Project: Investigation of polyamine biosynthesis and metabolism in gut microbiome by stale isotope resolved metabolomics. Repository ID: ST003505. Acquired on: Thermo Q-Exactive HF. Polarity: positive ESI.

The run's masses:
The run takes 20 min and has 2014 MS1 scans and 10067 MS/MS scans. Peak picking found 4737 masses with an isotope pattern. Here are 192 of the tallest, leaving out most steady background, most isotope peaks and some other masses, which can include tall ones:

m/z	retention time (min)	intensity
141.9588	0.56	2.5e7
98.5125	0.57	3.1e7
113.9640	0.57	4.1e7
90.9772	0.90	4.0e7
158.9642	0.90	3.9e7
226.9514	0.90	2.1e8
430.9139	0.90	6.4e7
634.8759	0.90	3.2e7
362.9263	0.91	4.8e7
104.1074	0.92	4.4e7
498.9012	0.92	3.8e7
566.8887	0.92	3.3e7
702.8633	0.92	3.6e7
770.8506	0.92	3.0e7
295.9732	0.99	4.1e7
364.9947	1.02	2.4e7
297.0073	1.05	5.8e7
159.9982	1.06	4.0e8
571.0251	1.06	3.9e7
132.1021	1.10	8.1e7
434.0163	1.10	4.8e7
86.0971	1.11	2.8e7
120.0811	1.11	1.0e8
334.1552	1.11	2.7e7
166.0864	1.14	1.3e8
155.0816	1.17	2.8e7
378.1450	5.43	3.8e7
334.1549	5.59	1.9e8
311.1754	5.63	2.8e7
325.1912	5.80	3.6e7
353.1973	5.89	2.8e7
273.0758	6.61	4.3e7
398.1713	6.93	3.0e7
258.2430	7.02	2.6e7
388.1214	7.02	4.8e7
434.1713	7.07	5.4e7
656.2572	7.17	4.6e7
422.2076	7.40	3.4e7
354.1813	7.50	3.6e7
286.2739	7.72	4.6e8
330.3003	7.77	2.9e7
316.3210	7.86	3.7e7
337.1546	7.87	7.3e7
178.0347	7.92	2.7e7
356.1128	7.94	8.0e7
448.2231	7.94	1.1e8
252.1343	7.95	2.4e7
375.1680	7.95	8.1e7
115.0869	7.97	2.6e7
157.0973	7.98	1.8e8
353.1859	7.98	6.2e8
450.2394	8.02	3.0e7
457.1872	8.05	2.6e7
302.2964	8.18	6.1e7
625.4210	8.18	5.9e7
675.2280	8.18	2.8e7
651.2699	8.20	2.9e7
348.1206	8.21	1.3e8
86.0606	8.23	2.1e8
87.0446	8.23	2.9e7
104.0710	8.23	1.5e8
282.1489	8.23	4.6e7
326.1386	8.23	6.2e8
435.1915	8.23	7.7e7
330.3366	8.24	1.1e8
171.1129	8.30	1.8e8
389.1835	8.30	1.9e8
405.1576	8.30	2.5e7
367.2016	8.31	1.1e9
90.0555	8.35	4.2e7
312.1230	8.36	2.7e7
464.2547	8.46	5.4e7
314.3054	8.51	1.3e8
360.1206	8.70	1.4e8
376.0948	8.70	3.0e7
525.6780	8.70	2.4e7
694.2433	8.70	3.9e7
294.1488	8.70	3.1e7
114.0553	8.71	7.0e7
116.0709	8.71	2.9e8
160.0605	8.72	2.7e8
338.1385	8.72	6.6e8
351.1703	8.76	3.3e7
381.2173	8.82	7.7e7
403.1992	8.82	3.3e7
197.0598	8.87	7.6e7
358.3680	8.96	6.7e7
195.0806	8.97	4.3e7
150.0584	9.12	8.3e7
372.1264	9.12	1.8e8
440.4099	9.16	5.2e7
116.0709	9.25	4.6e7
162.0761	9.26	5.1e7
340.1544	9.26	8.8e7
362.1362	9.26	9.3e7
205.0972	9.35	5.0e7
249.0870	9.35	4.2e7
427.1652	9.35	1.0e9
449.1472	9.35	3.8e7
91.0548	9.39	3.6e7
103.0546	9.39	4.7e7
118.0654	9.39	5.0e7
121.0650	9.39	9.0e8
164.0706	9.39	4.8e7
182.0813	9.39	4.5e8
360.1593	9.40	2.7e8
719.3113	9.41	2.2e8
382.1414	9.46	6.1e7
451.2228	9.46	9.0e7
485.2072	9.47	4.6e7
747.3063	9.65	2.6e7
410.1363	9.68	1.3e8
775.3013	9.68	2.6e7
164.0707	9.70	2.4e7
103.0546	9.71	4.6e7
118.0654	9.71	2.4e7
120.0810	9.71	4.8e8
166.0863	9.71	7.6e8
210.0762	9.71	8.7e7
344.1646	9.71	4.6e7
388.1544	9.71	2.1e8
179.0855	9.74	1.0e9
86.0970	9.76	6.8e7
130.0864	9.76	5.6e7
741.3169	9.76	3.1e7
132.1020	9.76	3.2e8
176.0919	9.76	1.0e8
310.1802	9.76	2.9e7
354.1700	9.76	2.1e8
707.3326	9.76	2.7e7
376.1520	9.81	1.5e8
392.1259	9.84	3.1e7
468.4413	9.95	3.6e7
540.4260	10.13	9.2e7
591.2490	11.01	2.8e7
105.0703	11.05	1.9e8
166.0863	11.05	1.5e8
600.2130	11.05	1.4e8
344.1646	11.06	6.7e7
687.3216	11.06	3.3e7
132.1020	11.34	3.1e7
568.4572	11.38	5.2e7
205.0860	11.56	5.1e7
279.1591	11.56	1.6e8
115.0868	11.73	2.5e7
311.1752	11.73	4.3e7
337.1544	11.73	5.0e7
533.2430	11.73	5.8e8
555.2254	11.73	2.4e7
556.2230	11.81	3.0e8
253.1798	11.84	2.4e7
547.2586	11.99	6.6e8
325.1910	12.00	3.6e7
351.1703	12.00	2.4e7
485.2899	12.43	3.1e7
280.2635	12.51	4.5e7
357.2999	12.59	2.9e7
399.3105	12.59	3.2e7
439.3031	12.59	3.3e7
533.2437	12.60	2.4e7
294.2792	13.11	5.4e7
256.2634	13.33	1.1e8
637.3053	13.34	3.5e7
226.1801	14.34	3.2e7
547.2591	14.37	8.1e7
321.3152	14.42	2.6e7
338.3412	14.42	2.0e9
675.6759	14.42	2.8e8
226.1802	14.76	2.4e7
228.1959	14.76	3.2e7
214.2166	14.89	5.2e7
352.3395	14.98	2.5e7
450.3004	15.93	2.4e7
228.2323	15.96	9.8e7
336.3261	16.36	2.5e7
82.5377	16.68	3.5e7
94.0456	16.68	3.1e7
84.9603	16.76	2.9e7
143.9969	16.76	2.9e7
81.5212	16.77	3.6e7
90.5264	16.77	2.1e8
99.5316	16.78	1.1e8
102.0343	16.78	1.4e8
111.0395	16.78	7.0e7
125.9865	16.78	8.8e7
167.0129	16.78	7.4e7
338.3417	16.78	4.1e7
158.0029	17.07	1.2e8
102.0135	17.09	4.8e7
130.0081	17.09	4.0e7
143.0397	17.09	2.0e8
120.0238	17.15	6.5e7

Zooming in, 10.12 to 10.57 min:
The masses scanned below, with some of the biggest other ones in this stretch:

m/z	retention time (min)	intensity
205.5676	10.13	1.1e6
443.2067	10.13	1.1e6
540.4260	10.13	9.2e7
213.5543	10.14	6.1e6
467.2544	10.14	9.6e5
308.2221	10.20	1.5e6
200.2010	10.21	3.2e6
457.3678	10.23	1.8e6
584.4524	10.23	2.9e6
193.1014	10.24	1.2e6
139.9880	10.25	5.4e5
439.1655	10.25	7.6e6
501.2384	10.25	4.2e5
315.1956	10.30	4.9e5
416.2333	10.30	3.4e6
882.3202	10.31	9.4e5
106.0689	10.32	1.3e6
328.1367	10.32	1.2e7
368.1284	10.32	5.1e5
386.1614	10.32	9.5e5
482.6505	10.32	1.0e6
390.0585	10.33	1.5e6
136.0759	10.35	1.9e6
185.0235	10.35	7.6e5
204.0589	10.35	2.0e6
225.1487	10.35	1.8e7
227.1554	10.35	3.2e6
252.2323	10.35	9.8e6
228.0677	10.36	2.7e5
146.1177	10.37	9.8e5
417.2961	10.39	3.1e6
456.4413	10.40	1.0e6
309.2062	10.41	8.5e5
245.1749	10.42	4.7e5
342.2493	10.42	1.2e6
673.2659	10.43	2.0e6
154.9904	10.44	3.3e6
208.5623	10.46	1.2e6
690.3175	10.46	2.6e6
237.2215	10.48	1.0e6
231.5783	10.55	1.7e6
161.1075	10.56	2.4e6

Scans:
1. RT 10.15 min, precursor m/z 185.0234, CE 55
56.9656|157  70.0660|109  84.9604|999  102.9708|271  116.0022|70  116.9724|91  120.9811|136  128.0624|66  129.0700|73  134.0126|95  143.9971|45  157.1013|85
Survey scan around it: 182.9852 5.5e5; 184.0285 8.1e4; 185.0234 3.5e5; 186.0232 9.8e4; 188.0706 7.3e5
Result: Likely inorganic or metal-containing ion. Estimated probability 0.80.

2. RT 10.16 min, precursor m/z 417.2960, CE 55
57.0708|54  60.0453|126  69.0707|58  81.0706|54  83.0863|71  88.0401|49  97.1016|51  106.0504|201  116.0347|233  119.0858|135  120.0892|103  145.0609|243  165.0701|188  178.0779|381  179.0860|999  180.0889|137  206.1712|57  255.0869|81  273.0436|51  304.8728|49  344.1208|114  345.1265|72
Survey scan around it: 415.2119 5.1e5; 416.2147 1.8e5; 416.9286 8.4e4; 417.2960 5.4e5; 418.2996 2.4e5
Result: Fragments with one fitting formula: 119.0858 C9H11+, 116.0347 C4H6NO3+, 106.0504 C3H8NO3+, 97.1016 C7H13+, 83.0863 C6H11+, 81.0706 C6H9+, 69.0707 C5H9+. Formula: undetermined. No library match.

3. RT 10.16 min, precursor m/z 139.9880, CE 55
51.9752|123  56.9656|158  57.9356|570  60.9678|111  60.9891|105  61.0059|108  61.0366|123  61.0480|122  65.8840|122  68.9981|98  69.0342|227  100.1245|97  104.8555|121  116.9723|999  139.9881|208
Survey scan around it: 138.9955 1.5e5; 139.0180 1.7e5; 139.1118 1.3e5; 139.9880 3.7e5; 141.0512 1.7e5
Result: Likely inorganic or metal-containing ion. This scan alone may not settle the call. Estimated probability 0.78.

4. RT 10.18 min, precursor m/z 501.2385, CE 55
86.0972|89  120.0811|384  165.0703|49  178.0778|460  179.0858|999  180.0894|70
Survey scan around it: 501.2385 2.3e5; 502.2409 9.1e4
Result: The ion is C30H33N2O5+. Estimated probability 1.00.
Peaks:
- m/z 86.0972 C5H12N+
- m/z 120.0811 C8H10N+
- m/z 165.0703 C13H9+
- m/z 178.0778 C14H10+•
- m/z 179.0858 C14H11+

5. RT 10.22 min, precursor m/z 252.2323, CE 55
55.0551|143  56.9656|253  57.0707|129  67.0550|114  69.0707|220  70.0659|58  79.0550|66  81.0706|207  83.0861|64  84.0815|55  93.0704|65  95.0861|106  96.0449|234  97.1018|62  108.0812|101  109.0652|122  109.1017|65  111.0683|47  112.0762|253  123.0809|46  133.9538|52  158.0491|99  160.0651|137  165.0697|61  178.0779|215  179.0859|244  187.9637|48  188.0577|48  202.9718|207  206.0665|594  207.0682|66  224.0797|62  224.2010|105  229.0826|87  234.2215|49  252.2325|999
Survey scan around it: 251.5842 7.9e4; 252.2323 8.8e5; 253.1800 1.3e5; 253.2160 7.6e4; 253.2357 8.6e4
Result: The ion is C16H30NO+. This scan alone may not settle the call. Estimated probability 0.97.
Peaks:
- m/z 55.0551 C4H7+
- m/z 57.0707 C4H9+
- m/z 67.0550 C5H7+
- m/z 69.0707 C5H9+
- m/z 70.0659 C4H8N+
- m/z 79.0550 C6H7+
- m/z 81.0706 C6H9+
- m/z 83.0861 C6H11+
- m/z 84.0815 C5H10N+
- m/z 93.0704 C7H9+
- m/z 95.0861 C7H11+
- m/z 96.0449 C5H6NO+
- m/z 97.1018 C7H13+
- m/z 108.0812 C7H10N+
- m/z 109.0652 C7H9O+
- m/z 109.1017 C8H13+
- m/z 112.0762 C6H10NO+
- m/z 123.0809 C8H11O+
- m/z 224.2010 C14H26NO+ (C2H4 lost)
- m/z 252.2325 C16H30NO+ precursor

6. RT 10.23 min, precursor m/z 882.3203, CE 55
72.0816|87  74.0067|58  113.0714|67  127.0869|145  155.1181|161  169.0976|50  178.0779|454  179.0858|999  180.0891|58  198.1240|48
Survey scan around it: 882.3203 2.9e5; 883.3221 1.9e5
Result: Fragments with one fitting formula: 169.0976 C8H13N2O2+, 127.0869 C6H11N2O+, 113.0714 C5H9N2O+, 72.0816 C4H10N+. Formula: undetermined. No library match.

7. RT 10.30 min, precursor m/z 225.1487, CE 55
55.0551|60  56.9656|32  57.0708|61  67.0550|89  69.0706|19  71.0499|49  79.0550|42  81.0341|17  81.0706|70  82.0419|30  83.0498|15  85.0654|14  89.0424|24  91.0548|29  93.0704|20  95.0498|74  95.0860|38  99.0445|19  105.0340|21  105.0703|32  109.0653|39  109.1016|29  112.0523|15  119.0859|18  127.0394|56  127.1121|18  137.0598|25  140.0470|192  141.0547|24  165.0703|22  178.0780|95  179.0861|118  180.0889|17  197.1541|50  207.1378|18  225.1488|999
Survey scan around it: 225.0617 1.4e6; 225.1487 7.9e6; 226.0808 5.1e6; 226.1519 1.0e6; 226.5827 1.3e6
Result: Likely formula C13H20O3 ([M+H]+, ion C13H21O3+). Estimated probability 1.00. Class: Pyrans.
Peaks:
- m/z 55.0551 C4H7+
- m/z 57.0708 C4H9+
- m/z 67.0550 C5H7+
- m/z 69.0706 C5H9+
- m/z 71.0499 C4H7O+
- m/z 79.0550 C6H7+
- m/z 81.0341 C5H5O+
- m/z 81.0706 C6H9+
- m/z 83.0498 C5H7O+
- m/z 85.0654 C5H9O+
- m/z 91.0548 C7H7+
- m/z 93.0704 C7H9+
- m/z 95.0498 C6H7O+
- m/z 95.0860 C7H11+
- m/z 99.0445 C5H7O2+
- m/z 105.0340 C7H5O+
- m/z 105.0703 C8H9+
- m/z 109.0653 C7H9O+
- m/z 109.1016 C8H13+
- m/z 119.0859 C9H11+
- m/z 127.0394 C6H7O3+ (C7H14 lost)
- m/z 127.1121 C8H15O+ (C5H6O2 lost)
- m/z 137.0598 C8H9O2+ (C5H12O lost)
- m/z 140.0470 C7H8O3+•
- m/z 141.0547 C7H9O3+ (C6H12 lost)
- m/z 197.1541 C12H21O2+ (CO lost)
- m/z 225.1488 C13H21O3+ precursor
Possible structures for C13H20O3 [M+H]+ (probability):
- 6-heptyl-4-methoxypyran-2-one, CCCCCCCc1cc(OC)cc(=O)o1, p=18%
- 5-heptyl-4-hydroxy-3-methylpyran-2-one, CCCCCCCc1coc(=O)c(C)c1O, p=4%
- other, p=78%

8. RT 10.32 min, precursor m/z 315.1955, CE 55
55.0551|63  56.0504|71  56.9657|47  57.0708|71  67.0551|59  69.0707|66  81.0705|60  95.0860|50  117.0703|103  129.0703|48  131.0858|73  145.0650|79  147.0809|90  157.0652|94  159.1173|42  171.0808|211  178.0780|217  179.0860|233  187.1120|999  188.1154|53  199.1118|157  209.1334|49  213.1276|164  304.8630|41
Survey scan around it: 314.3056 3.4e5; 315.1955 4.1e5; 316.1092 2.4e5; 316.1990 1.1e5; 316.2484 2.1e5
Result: Likely formula C20H26O3 ([M+H]+, ion C20H27O3+). Estimated probability 0.96. Class: Prenol lipids.
Peaks:
- m/z 55.0551 C4H7+
- m/z 57.0708 C4H9+
- m/z 67.0551 C5H7+
- m/z 69.0707 C5H9+
- m/z 81.0705 C6H9+
- m/z 95.0860 C7H11+
- m/z 117.0703 C9H9+
- m/z 129.0703 C10H9+
- m/z 131.0858 C10H11+
- m/z 145.0650 C10H9O+
- m/z 147.0809 C10H11O+
- m/z 157.0652 C11H9O+
- m/z 159.1173 C12H15+
- m/z 171.0808 C12H11O+
- m/z 187.1120 C13H15O+
- m/z 199.1118 C14H15O+
- m/z 209.1334 C16H17+
- m/z 213.1276 C15H17O+

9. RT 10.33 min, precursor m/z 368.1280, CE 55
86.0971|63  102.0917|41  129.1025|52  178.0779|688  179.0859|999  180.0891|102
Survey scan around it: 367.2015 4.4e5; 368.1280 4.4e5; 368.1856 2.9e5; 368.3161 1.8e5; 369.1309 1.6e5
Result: Best ion formula, uncertain: C24H18NO3+. Estimated probability 0.51. The spectrum may be mixed.
Peaks:
- m/z 178.0779 C14H10+•
- m/z 179.0859 C14H11+

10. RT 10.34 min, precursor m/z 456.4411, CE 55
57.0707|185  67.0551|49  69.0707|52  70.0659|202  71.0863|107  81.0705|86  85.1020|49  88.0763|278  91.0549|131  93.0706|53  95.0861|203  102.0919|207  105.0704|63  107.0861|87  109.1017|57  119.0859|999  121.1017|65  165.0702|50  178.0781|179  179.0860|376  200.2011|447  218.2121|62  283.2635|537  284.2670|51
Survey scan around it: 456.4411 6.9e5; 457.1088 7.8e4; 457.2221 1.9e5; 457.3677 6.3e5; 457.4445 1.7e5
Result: The ion is C28H58NO3+. Estimated probability 0.99.
Peaks:
- m/z 57.0707 C4H9+
- m/z 67.0551 C5H7+
- m/z 69.0707 C5H9+
- m/z 71.0863 C5H11+
- m/z 81.0705 C6H9+
- m/z 85.1020 C6H13+
- m/z 91.0549 C7H7+
- m/z 93.0706 C7H9+
- m/z 95.0861 C7H11+
- m/z 105.0704 C8H9+
- m/z 107.0861 C8H11+
- m/z 109.1017 C8H13+
- m/z 119.0859 C9H11+
- m/z 121.1017 C9H13+
- m/z 200.2011 C12H26NO+
- m/z 218.2121 C12H28NO2+

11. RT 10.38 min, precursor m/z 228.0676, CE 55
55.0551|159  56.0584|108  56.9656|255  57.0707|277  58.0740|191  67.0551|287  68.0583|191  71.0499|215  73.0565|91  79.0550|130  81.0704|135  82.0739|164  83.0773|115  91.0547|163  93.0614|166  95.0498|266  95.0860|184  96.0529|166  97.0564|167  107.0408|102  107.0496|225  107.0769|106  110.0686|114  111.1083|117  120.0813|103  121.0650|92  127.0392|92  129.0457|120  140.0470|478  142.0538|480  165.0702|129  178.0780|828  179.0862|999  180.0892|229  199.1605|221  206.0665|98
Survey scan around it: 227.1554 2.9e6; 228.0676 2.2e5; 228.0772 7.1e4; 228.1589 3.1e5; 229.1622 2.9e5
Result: Fragments with one fitting formula: 127.0392 C6H7O3+, 121.0650 C8H9O+, 120.0813 C8H10N+, 107.0496 C7H7O+, 95.0860 C7H11+, 95.0498 C6H7O+, 91.0547 C7H7+, 81.0704 C6H9+, 79.0550 C6H7+. Possible markers: 91.0547 (benzyl or tropylium). Formula: undetermined. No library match. The spectrum may be mixed.

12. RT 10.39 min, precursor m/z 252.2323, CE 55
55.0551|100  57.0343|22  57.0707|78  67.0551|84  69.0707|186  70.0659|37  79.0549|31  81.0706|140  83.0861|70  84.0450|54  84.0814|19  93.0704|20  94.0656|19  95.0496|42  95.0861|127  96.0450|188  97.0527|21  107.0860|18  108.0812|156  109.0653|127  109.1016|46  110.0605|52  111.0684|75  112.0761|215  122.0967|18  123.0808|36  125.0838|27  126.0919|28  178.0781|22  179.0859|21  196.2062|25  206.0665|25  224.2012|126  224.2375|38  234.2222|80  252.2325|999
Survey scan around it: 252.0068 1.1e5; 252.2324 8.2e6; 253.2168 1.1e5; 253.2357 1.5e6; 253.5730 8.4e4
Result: The ion is C16H30NO+. Estimated probability 0.99.
Peaks:
- m/z 55.0551 C4H7+
- m/z 57.0343 C3H5O+
- m/z 57.0707 C4H9+
- m/z 67.0551 C5H7+
- m/z 69.0707 C5H9+
- m/z 70.0659 C4H8N+
- m/z 79.0549 C6H7+
- m/z 81.0706 C6H9+
- m/z 83.0861 C6H11+
- m/z 84.0450 C4H6NO+
- m/z 84.0814 C5H10N+
- m/z 93.0704 C7H9+
- m/z 94.0656 C6H8N+
- m/z 95.0496 C6H7O+
- m/z 95.0861 C7H11+
- m/z 96.0450 C5H6NO+
- m/z 107.0860 C8H11+
- m/z 108.0812 C7H10N+
- m/z 109.0653 C7H9O+
- m/z 109.1016 C8H13+
- m/z 110.0605 C6H8NO+
- m/z 112.0761 C6H10NO+
- m/z 122.0967 C8H12N+
- m/z 123.0808 C8H11O+
- m/z 126.0919 C7H12NO+
- m/z 196.2062 C13H26N+ (C3H4O lost)
- m/z 224.2012 C14H26NO+ (C2H4 lost)
- m/z 224.2375 C15H30N+ (CO lost)
- m/z 234.2222 C16H28N+ (H2O lost)
- m/z 252.2325 C16H30NO+ precursor

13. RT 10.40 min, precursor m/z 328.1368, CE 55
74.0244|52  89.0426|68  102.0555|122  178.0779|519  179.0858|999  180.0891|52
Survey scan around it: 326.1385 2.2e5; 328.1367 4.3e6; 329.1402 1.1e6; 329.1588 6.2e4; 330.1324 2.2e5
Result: Likely formula C19H21NO2S ([M+H]+, ion C19H22NO2S+). Estimated probability 0.99. Class: Fluorenes.
Peaks:
- m/z 74.0244 C2H4NO2+
- m/z 89.0426 C4H9S+
- m/z 102.0555 C4H8NO2+
- m/z 178.0779 C14H10+•
- m/z 179.0858 C14H11+
Possible structures for C19H21NO2S [M+H]+ (probability):
- 9H-fluoren-9-ylmethyl N-(3-methylsulfanylpropyl)carbamate, CSCCCNC(=O)OCC1c2ccccc2-c2ccccc21 (in silico), p=21%
- other, p=79%

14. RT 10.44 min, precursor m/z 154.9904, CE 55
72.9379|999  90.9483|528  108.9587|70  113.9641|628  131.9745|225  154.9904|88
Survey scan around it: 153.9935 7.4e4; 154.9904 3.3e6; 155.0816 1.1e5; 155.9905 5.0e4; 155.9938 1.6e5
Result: Likely inorganic or metal-containing ion. Estimated probability 0.80.

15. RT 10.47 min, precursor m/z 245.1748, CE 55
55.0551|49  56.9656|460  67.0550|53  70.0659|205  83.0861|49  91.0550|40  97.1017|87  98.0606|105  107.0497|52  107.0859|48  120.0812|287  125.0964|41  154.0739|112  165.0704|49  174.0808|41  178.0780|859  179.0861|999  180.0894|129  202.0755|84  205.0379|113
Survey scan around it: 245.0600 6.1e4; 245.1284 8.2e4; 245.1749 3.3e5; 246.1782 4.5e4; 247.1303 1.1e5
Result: Fragments with one fitting formula: 120.0812 C8H10N+, 97.1017 C7H13+, 70.0659 C4H8N+, 67.0550 C5H7+. Possible markers: 120.0812 (phenylalanine immonium), 70.0659 (proline immonium). Formula: undetermined. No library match.

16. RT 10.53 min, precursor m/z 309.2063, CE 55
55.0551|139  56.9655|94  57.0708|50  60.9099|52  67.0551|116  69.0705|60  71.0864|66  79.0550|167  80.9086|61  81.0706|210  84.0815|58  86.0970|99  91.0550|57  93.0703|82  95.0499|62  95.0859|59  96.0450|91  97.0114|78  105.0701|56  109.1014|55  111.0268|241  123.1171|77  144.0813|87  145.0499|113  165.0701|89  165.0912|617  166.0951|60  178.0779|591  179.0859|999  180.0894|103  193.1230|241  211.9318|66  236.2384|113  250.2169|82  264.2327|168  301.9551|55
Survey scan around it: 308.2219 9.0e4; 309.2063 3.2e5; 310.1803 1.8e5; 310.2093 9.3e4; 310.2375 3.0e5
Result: Best ion formula, uncertain: C18H29O4+. This ion alone may not settle the call. Much of the strong signal is not assigned to this ion.

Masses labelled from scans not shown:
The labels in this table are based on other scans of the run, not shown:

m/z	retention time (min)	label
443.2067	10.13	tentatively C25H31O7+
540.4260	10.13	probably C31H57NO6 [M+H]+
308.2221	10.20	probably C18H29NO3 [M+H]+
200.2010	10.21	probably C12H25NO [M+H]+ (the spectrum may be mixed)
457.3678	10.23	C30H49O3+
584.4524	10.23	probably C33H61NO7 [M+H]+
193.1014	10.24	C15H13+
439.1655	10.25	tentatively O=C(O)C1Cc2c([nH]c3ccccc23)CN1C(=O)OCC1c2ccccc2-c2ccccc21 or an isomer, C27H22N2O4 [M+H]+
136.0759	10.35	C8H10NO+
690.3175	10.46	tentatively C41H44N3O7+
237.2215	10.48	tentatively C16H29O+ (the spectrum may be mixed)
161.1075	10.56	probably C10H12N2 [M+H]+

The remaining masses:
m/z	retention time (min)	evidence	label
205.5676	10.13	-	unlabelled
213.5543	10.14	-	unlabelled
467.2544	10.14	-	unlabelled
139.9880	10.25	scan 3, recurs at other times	probably an inorganic or metal-containing ion (perhaps background, or a peak's tail)
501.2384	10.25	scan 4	C30H33N2O5+
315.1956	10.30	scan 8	probably C20H26O3 [M+H]+
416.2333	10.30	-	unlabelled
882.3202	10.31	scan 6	unlabelled
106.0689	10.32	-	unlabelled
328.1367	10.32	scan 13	probably C19H21NO2S [M+H]+
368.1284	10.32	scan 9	tentatively C24H18NO3+ (the spectrum may be mixed)
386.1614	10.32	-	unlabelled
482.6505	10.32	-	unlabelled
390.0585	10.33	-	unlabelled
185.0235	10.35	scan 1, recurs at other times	probably an inorganic or metal-containing ion (perhaps background, or a peak's tail)
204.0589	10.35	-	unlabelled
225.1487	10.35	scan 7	probably C13H20O3 [M+H]+
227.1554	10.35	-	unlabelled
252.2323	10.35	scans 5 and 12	probably C16H30NO+
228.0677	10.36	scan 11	unlabelled
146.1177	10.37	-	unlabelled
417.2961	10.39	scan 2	unlabelled
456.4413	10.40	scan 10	C28H58NO3+
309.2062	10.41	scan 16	tentatively C18H29O4+ (the spectrum may be mixed)
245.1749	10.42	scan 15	unlabelled
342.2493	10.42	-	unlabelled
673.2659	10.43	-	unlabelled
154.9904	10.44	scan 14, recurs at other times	probably an inorganic or metal-containing ion (perhaps background, or a peak's tail)
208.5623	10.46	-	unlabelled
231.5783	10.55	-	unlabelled